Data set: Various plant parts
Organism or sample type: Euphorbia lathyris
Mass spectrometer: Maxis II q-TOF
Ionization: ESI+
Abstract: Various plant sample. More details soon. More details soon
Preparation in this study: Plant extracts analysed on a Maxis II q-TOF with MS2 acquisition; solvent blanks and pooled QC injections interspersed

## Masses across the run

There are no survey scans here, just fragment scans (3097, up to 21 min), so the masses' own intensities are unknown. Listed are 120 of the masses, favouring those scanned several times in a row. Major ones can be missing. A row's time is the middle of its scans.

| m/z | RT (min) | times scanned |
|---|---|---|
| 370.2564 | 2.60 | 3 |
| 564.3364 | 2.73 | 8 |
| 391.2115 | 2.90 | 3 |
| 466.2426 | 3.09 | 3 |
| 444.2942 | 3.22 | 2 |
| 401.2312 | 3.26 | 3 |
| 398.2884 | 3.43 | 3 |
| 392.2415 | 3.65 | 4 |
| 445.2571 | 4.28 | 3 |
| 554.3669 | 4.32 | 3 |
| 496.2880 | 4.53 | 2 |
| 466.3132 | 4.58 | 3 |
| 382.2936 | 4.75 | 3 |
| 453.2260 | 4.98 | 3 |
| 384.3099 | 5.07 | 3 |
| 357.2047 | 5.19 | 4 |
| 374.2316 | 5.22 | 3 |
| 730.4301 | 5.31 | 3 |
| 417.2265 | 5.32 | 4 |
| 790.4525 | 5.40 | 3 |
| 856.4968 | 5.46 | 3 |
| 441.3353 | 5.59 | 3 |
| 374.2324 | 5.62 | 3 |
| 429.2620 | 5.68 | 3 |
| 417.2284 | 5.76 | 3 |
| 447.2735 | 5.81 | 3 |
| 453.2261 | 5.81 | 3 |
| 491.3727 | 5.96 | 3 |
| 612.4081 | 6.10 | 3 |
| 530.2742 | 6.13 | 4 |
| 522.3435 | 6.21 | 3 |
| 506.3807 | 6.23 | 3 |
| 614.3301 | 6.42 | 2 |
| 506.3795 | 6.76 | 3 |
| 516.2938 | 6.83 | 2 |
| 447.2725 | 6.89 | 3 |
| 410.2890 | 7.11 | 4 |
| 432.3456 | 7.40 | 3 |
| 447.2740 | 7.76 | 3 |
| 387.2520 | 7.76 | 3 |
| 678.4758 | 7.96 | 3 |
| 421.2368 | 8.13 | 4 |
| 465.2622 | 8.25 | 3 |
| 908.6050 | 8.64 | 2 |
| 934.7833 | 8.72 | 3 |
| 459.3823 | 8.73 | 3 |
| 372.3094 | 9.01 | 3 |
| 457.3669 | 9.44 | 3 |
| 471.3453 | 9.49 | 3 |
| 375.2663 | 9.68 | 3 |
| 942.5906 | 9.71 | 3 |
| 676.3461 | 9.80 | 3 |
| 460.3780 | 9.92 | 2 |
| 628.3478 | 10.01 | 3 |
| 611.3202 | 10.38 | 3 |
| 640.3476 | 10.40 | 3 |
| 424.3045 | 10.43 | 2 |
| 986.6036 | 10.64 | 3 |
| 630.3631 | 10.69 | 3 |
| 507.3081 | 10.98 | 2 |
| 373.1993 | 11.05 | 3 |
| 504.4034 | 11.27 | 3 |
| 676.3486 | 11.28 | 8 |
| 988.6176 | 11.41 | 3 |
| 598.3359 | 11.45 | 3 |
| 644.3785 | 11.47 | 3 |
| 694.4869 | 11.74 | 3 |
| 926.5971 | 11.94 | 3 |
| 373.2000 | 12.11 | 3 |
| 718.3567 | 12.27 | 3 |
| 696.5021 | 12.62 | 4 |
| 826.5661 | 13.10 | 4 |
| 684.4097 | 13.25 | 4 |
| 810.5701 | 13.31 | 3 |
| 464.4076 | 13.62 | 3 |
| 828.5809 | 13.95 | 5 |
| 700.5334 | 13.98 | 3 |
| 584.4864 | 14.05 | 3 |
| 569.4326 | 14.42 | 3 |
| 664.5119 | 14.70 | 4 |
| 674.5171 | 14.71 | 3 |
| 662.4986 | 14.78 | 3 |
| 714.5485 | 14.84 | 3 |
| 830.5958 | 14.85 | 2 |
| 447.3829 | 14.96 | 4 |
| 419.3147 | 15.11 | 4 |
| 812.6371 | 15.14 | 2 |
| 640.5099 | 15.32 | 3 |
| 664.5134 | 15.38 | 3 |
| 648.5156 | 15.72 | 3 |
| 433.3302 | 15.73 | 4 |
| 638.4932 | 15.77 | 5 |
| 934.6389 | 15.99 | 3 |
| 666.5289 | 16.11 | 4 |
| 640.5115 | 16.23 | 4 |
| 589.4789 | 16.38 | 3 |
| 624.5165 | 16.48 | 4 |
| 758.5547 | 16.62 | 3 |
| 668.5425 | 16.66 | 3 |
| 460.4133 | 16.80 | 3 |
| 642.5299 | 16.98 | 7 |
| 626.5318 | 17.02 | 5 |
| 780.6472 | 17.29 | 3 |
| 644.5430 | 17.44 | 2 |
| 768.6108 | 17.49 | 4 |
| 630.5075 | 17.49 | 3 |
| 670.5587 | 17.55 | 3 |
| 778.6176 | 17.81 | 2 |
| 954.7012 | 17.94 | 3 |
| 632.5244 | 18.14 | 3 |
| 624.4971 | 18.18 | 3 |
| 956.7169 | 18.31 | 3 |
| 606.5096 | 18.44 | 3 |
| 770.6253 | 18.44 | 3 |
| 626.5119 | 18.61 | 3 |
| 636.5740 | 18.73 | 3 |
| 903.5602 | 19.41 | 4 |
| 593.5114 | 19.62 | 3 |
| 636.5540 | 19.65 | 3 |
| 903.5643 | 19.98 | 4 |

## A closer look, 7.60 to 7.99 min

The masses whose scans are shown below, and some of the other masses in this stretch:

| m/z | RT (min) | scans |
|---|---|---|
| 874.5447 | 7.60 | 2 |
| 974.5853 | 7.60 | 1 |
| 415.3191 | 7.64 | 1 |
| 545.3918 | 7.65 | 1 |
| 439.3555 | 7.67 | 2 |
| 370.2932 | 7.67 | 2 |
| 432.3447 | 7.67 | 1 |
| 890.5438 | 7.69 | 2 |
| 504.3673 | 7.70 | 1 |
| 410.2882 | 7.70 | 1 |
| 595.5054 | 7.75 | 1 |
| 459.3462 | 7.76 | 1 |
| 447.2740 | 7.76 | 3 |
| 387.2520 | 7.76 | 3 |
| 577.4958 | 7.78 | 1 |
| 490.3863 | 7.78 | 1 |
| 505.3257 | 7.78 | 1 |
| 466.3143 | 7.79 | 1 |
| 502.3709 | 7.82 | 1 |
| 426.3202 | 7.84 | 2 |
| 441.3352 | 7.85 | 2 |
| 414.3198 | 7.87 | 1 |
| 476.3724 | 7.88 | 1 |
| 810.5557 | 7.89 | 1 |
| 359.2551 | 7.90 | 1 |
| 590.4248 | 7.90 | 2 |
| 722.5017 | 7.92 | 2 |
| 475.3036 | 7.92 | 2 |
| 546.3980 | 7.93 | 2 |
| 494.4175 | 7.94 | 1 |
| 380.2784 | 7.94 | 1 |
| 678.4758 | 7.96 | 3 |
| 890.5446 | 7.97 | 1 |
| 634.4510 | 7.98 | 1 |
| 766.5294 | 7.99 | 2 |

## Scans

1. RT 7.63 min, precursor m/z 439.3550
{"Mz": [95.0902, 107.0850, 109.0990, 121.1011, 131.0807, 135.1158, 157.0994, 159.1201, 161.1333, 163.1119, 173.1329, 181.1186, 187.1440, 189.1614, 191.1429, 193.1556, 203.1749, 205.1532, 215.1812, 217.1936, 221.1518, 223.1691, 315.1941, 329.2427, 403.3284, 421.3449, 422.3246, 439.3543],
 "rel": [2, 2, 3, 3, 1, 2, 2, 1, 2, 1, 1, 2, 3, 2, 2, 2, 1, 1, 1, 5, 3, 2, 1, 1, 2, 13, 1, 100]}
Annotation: The ion is C30H47O2+. Estimated probability 0.98. Class: Prenol lipids.
Assigned peaks:
- 107.0850 C8H11+
- 135.1158 C10H15+
- 157.0994 C12H13+
- 191.1429 C13H19O+
- 217.1936 C16H25+
- 221.1518 C14H21O2+
- 223.1691 C14H23O2+
- 421.3449 C30H45O+ (loss of H2O)
- 439.3543 C30H47O2+ precursor

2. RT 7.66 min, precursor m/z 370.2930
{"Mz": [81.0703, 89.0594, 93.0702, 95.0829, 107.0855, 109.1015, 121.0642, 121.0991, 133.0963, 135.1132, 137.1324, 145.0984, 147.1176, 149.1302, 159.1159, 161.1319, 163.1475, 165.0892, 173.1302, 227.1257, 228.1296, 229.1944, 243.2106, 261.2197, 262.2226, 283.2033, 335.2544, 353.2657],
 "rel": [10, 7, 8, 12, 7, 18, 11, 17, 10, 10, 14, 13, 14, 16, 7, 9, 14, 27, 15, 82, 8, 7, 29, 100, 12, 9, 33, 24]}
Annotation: C21H40NO4+; most likely C21H36O4 as [M+NH4]+. No structure assigned. Estimated probability 0.95.
Assigned peaks:
- 81.0703 C6H9+
- 93.0702 C7H9+
- 107.0855 C8H11+
- 109.1015 C8H13+
- 121.0642 C8H9O+
- 137.1324 C10H17+
- 159.1159 C12H15+
- 163.1475 C12H19+
- 165.0892 C10H13O2+
- 227.1257 C12H19O4+
- 243.2106 C18H27+
- 261.2197 C18H29O+
- 335.2544 C21H35O3+ (loss of H2O + NH3)
- 353.2657 C21H37O4+ (loss of NH3)

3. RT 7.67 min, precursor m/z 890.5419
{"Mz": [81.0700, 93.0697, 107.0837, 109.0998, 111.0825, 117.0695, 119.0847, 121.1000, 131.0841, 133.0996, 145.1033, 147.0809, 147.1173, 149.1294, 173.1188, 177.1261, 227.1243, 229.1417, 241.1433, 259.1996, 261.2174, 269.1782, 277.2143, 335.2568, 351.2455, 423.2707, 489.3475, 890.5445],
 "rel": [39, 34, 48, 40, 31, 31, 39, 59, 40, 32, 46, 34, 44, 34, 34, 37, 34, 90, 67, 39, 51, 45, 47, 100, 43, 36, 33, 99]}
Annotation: Ion formula probably C45H80NO16+. Estimated probability 0.53.
Assigned peaks:
- 81.0700 C6H9+
- 93.0697 C7H9+
- 109.0998 C8H13+
- 117.0695 C9H9+
- 119.0847 C9H11+
- 131.0841 C10H11+
- 173.1188 C12H15N+•
- 177.1261 C12H17O+
- 229.1417 C12H21O4+
- 241.1433 C13H21O4+
- 277.2143 C18H29O2+
- 335.2568 C21H35O3+
- 423.2707 C24H39O6+
- 489.3475 C37H45+
- 890.5445 C45H80NO16+ precursor

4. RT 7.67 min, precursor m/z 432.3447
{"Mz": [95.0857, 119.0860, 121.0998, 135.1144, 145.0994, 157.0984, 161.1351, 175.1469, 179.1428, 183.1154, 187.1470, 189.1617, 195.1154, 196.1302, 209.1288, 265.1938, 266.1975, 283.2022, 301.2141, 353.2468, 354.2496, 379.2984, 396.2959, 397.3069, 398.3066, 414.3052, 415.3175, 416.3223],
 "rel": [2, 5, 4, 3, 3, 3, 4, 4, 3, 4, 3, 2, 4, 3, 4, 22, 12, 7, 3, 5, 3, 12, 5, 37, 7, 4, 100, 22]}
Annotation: C27H46NO3+; most likely C27H42O3 as [M+NH4]+. No structure assigned. A better scan would help confirm this. Estimated probability 0.91.
Assigned peaks:
- 183.1154 C14H15+
- 379.2984 C27H39O+ (loss of 2 H2O + NH3)
- 397.3069 C27H41O2+ (loss of H2O + NH3)
- 415.3175 C27H43O3+ (loss of NH3)

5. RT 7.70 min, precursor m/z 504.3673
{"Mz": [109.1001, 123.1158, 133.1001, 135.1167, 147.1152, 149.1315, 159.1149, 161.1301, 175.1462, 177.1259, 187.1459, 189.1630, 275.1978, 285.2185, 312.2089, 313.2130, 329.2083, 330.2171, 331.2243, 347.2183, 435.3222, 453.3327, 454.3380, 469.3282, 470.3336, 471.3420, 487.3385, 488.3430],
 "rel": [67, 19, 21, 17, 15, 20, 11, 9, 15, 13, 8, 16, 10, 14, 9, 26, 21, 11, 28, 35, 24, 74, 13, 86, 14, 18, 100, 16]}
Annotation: C30H50NO5+; most likely C30H46O5 as [M+NH4]+. No structure assigned. Estimated probability 0.97.
Assigned peaks:
- 109.1001 C8H13+
- 123.1158 C9H15+
- 135.1167 C10H15+
- 147.1152 C11H15+
- 159.1149 C12H15+
- 175.1462 C13H19+
- 177.1259 C12H17O+
- 187.1459 C14H19+
- 189.1630 C14H21+
- 275.1978 C18H27O2+
- 285.2185 C20H29O+
- 313.2130 C21H29O2+
- 329.2083 C21H29O3+
- 330.2171 C21H30O3+•
- 331.2243 C21H31O3+
- 347.2183 C21H31O4+
- 469.3282 C30H45O4+ (loss of H2O + NH3)
- 487.3385 C30H47O5+ (loss of NH3)

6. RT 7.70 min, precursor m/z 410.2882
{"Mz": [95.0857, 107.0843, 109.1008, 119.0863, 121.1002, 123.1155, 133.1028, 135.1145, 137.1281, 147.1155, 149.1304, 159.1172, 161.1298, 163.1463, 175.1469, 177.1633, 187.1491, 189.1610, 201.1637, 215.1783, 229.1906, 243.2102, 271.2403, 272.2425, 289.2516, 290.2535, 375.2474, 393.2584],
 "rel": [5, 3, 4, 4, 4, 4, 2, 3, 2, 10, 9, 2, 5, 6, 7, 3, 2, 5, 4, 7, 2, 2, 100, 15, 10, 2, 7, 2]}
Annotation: C23H40NO5+; most likely C23H36O5 as [M+NH4]+. No structure assigned. Estimated probability 0.99. Class: Prenol lipids.
Assigned peaks:
- 95.0857 C7H11+
- 147.1155 C11H15+
- 163.1463 C12H19+
- 175.1469 C13H19+
- 215.1783 C16H23+
- 271.2403 C20H31+
- 289.2516 C20H33O+

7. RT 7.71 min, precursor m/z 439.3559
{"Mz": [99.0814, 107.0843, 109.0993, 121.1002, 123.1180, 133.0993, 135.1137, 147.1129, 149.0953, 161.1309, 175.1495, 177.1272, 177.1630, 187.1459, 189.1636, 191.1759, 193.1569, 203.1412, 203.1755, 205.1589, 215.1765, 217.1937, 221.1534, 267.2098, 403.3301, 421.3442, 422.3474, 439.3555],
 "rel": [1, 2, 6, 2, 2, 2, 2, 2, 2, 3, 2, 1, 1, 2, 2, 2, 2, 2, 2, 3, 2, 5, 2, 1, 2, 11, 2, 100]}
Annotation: The ion is C30H47O2+. Estimated probability 1.00.
Assigned peaks:
- 107.0843 C8H11+
- 149.0953 C10H13O+
- 177.1272 C12H17O+
- 177.1630 C13H21+
- 187.1459 C14H19+
- 189.1636 C14H21+
- 193.1569 C13H21O+
- 203.1412 C14H19O+
- 205.1589 C14H21O+
- 217.1937 C16H25+
- 221.1534 C14H21O2+
- 267.2098 C20H27+
- 421.3442 C30H45O+ (loss of H2O)
- 439.3555 C30H47O2+ precursor

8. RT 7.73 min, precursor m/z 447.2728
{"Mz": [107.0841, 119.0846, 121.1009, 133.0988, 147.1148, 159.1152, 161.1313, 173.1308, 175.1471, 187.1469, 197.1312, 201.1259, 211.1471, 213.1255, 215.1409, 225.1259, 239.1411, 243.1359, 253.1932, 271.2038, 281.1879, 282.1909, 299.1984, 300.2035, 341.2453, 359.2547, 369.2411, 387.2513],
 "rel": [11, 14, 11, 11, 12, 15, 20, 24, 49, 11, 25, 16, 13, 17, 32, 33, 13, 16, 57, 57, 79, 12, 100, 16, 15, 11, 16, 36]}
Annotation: Losses from the precursor: C2H4O2 to 387.2513. Tentative formulas, best first: C26H39O6+, score 0.60; C27H35N4O2+, score 0.09. If right, neutral C26H38O6, [M+H]+. Under C26H39O6+: fragment formulas: 387.2513 C24H35O4+, 369.2411 C24H33O3+, 359.2547 C23H35O3+, 341.2453 C23H33O2+, 299.1984 C20H27O2+, 281.1879 C20H25O+, 271.2038 C19H27O+, 253.1932 C19H25+, 243.1359 C16H19O2+, 239.1411 C17H19O+, 225.1259 C16H17O+, 215.1409 C15H19O+, 213.1255 C15H17O+, 211.1471 C16H19+, 201.1259 C14H17O+, 197.1312 C15H17+, 187.1469 C14H19+, 175.1471 C13H19+, 173.1308 C13H17+, 159.1152 C12H15+, 119.0846 C9H11+, 107.0841 C8H11+. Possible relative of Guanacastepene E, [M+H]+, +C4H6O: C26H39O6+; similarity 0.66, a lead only.

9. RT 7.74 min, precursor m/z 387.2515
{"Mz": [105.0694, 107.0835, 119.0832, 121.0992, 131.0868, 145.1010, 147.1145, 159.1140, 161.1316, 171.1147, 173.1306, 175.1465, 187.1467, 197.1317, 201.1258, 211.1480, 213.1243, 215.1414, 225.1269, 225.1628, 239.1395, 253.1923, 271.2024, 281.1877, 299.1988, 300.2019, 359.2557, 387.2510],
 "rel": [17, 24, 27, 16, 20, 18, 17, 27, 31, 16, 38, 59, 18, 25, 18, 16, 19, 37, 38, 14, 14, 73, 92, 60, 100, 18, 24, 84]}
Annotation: The ion is C24H35O4+. Estimated probability 0.97.
Assigned peaks:
- 105.0694 C8H9+
- 145.1010 C11H13+
- 171.1147 C13H15+
- 173.1306 C13H17+
- 175.1465 C13H19+
- 187.1467 C14H19+
- 197.1317 C15H17+
- 201.1258 C14H17O+
- 211.1480 C16H19+
- 215.1414 C15H19O+
- 225.1269 C16H17O+
- 225.1628 C17H21+
- 253.1923 C19H25+
- 271.2024 C19H27O+
- 281.1877 C20H25O+
- 299.1988 C20H27O2+ (loss of C4H8O2)
- 359.2557 C23H35O3+ (loss of CO)
- 387.2510 C24H35O4+ precursor

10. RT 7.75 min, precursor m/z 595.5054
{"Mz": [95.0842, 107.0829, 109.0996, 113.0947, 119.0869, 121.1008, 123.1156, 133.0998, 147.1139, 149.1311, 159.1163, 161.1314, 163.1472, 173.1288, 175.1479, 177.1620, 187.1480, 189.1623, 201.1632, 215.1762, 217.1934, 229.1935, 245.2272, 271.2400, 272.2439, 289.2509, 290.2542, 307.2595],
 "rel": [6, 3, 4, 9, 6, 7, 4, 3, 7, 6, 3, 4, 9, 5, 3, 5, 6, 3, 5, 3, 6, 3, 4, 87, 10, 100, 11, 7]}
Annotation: Ion formula probably C40H67O3+. This ion alone may not settle the call. Estimated probability 0.85.
Assigned peaks:
- 95.0842 C7H11+
- 109.0996 C8H13+
- 113.0947 C7H13O+
- 123.1156 C9H15+
- 163.1472 C12H19+
- 177.1620 C13H21+
- 187.1480 C14H19+
- 201.1632 C15H21+
- 217.1934 C16H25+
- 271.2400 C20H31+
- 289.2509 C20H33O+
- 307.2595 C20H35O2+

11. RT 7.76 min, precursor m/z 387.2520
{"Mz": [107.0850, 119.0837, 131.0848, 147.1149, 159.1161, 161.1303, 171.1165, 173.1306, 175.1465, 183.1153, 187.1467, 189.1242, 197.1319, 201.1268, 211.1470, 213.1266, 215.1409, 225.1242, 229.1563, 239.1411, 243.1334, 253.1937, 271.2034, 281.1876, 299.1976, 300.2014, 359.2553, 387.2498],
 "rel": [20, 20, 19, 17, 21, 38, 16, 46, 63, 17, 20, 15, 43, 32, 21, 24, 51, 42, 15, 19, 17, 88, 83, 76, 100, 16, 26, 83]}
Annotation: The ion is C24H35O4+. Estimated probability 0.97.
Assigned peaks:
- 107.0850 C8H11+
- 131.0848 C10H11+
- 147.1149 C11H15+
- 159.1161 C12H15+
- 171.1165 C13H15+
- 173.1306 C13H17+
- 175.1465 C13H19+
- 183.1153 C14H15+
- 187.1467 C14H19+
- 197.1319 C15H17+
- 201.1268 C14H17O+
- 211.1470 C16H19+
- 213.1266 C15H17O+
- 215.1409 C15H19O+
- 229.1563 C16H21O+
- 239.1411 C17H19O+
- 253.1937 C19H25+
- 271.2034 C19H27O+
- 281.1876 C20H25O+
- 299.1976 C20H27O2+ (loss of C4H8O2)
- 359.2553 C23H35O3+ (loss of CO)
- 387.2498 C24H35O4+ precursor

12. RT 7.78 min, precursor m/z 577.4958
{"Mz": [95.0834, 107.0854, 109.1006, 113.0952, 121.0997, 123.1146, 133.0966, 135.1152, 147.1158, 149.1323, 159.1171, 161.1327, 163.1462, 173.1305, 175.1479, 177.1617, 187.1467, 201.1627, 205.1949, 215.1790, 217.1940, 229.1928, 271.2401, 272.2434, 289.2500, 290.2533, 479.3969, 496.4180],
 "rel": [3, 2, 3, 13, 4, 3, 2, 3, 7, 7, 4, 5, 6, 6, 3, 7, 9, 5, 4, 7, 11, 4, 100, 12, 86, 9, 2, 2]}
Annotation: The ion is C40H65O2+. Estimated probability 0.99.
Assigned peaks:
- 113.0952 C7H13O+
- 147.1158 C11H15+
- 163.1462 C12H19+
- 173.1305 C13H17+
- 177.1617 C13H21+
- 187.1467 C14H19+
- 201.1627 C15H21+
- 205.1949 C15H25+
- 215.1790 C16H23+
- 217.1940 C16H25+
- 271.2401 C20H31+
- 289.2500 C20H33O+

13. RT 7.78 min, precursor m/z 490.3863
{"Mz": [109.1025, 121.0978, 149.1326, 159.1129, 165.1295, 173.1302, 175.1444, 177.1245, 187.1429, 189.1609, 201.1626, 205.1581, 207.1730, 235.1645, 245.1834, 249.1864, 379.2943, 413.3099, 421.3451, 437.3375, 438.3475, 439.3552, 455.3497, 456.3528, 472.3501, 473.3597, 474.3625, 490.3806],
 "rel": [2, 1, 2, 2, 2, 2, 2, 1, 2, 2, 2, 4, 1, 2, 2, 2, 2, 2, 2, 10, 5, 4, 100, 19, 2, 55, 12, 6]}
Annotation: C30H52NO4+; most likely C30H48O4 as [M+NH4]+. No structure assigned. Estimated probability 0.97.
Assigned peaks:
- 205.1581 C14H21O+
- 437.3375 C30H45O2+ (loss of 2 H2O + NH3)
- 455.3497 C30H47O3+ (loss of H2O + NH3)
- 473.3597 C30H49O4+ (loss of NH3)
- 490.3806 C30H52NO4+ precursor

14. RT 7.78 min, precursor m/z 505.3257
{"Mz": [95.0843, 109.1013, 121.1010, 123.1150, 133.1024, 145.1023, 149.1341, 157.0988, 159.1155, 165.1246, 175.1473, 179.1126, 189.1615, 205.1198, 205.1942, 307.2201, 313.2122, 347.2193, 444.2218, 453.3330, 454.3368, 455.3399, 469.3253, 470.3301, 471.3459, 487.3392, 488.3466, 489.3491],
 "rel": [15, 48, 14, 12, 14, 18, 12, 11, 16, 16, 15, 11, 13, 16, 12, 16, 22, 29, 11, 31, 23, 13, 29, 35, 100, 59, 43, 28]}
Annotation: By mass alone: 159.1155 C12H15+, 109.1013 C8H13+, 95.0843 C7H11+.

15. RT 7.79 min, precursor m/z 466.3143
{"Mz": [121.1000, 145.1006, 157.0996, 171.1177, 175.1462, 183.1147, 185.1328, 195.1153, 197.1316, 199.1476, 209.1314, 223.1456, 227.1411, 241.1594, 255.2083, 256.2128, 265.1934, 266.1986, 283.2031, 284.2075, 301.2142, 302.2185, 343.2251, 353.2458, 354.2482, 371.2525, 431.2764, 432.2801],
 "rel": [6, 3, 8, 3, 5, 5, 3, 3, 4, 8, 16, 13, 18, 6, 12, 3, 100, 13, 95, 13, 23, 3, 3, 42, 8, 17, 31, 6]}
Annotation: C26H44NO6+; most likely C26H40O6 as [M+NH4]+. No structure assigned. Some main peaks are unassigned, so the spectrum may be mixed.

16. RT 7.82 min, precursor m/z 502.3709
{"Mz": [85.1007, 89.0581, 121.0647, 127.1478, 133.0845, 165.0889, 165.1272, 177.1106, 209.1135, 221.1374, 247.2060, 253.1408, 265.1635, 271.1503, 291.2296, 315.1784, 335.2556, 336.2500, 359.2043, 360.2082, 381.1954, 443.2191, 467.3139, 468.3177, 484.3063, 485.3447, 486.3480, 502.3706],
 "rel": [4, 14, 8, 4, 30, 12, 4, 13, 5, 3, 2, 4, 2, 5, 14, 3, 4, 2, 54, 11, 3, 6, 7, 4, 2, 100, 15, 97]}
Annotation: C27H52NO7+; most likely C27H48O7 as [M+NH4]+. No structure assigned. Estimated probability 0.87. Class: Benzene and substituted derivatives.
Candidates for C27H48O7 [M+NH4]+, with the chance of each:
- 13% CCCCCCC(C)(C)c1ccc(OCCOCCOCCOCCOCCOCCO)cc1
- 12% CCCCCCCCCc1ccc(OCCOCCOCCOCCOCCOCCO)cc1
- 75% other
Assigned peaks:
- 85.1007 C6H13+
- 121.0647 C8H9O+
- 127.1478 C9H19+
- 165.1272 C11H17O+
- 359.2043 C18H31O7+
- 485.3447 C27H49O7+ (loss of NH3)
- 502.3706 C27H52NO7+ precursor

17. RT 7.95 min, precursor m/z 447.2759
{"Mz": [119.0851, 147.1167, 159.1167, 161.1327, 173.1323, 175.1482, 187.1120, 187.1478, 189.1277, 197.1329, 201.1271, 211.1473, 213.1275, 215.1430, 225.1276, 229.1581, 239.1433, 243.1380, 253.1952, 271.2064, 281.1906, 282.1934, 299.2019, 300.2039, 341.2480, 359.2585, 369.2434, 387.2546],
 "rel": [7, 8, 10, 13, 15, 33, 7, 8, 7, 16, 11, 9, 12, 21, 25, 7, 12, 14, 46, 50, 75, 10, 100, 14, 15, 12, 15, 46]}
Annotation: Losses from the precursor: C2H4O2 to 387.2546. By mass alone: 173.1323 C13H17+, 159.1167 C12H15+, 147.1167 C11H15+, 119.0851 C9H11+.

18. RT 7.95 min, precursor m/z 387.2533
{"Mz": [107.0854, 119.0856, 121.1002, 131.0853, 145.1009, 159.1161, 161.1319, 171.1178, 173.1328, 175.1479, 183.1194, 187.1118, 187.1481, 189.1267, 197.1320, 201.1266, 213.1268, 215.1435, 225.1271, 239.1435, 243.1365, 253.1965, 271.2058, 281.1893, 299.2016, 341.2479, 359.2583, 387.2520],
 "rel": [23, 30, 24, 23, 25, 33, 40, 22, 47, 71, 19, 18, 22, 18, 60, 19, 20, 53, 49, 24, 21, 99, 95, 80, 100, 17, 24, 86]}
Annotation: The ion is C24H35O4+. Estimated probability 0.97.
Assigned peaks:
- 107.0854 C8H11+
- 119.0856 C9H11+
- 131.0853 C10H11+
- 145.1009 C11H13+
- 159.1161 C12H15+
- 175.1479 C13H19+
- 187.1118 C13H15O+
- 187.1481 C14H19+
- 189.1267 C13H17O+
- 197.1320 C15H17+
- 201.1266 C14H17O+
- 213.1268 C15H17O+
- 225.1271 C16H17O+
- 243.1365 C16H19O2+
- 271.2058 C19H27O+
- 281.1893 C20H25O+
- 359.2583 C23H35O3+ (loss of CO)
- 387.2520 C24H35O4+ precursor

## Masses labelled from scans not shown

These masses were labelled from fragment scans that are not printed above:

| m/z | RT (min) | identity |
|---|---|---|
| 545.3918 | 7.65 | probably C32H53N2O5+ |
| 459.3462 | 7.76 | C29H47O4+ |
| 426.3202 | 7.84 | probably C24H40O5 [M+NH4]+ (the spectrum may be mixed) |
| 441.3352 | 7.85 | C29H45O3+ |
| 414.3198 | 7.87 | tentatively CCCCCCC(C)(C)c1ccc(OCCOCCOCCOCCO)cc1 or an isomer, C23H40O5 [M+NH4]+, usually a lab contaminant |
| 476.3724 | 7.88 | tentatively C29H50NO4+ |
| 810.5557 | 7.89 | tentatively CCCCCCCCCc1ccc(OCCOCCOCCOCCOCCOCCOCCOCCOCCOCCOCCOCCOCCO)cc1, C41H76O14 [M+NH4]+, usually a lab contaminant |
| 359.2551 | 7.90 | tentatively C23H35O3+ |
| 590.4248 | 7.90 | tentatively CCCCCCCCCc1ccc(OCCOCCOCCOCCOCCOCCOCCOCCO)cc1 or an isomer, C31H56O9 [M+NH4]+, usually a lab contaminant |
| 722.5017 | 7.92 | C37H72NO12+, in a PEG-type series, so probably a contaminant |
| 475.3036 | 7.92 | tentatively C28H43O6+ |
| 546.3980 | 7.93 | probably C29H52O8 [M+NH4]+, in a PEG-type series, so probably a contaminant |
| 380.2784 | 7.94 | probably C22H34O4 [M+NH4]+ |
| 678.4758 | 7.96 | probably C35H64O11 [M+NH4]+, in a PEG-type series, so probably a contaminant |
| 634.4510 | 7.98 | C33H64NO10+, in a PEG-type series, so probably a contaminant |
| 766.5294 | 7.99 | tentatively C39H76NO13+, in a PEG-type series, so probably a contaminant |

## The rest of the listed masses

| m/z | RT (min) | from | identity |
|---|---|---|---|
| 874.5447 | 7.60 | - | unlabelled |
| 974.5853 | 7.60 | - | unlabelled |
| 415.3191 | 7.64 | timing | probably [M+H]+ of the molecule that gives 432.3447 (C27H42O3) |
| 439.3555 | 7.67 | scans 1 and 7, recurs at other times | C30H47O2+ (perhaps background, or a peak's tail) |
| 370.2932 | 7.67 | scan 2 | probably C21H36O4 [M+NH4]+, in a PEG-type series, so probably a contaminant |
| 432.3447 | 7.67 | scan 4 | probably C27H42O3 [M+NH4]+ |
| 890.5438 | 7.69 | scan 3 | tentatively C45H80NO16+ |
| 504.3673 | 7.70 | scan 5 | probably C30H46O5 [M+NH4]+ |
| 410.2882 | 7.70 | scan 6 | probably C23H36O5 [M+NH4]+ |
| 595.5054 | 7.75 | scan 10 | tentatively C40H67O3+ |
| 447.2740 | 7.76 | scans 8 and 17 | unlabelled |
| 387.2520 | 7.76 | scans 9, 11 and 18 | C24H35O4+ |
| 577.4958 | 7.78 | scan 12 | C40H65O2+ |
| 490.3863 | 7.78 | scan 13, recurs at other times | probably C30H48O4 [M+NH4]+ (perhaps background, or a peak's tail) |
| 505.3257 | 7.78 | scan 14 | unlabelled |
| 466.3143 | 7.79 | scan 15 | probably C26H40O6 [M+NH4]+ (the spectrum may be mixed) |
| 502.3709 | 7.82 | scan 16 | probably C27H48O7 [M+NH4]+, in a PEG-type series, so probably a contaminant |
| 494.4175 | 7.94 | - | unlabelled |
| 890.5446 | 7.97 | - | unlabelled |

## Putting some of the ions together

- At 7.67 min, 2 masses probably come from one molecule, C27H42O3: 432.3447 [M+NH4]+ and 415.3191 [M+H]+.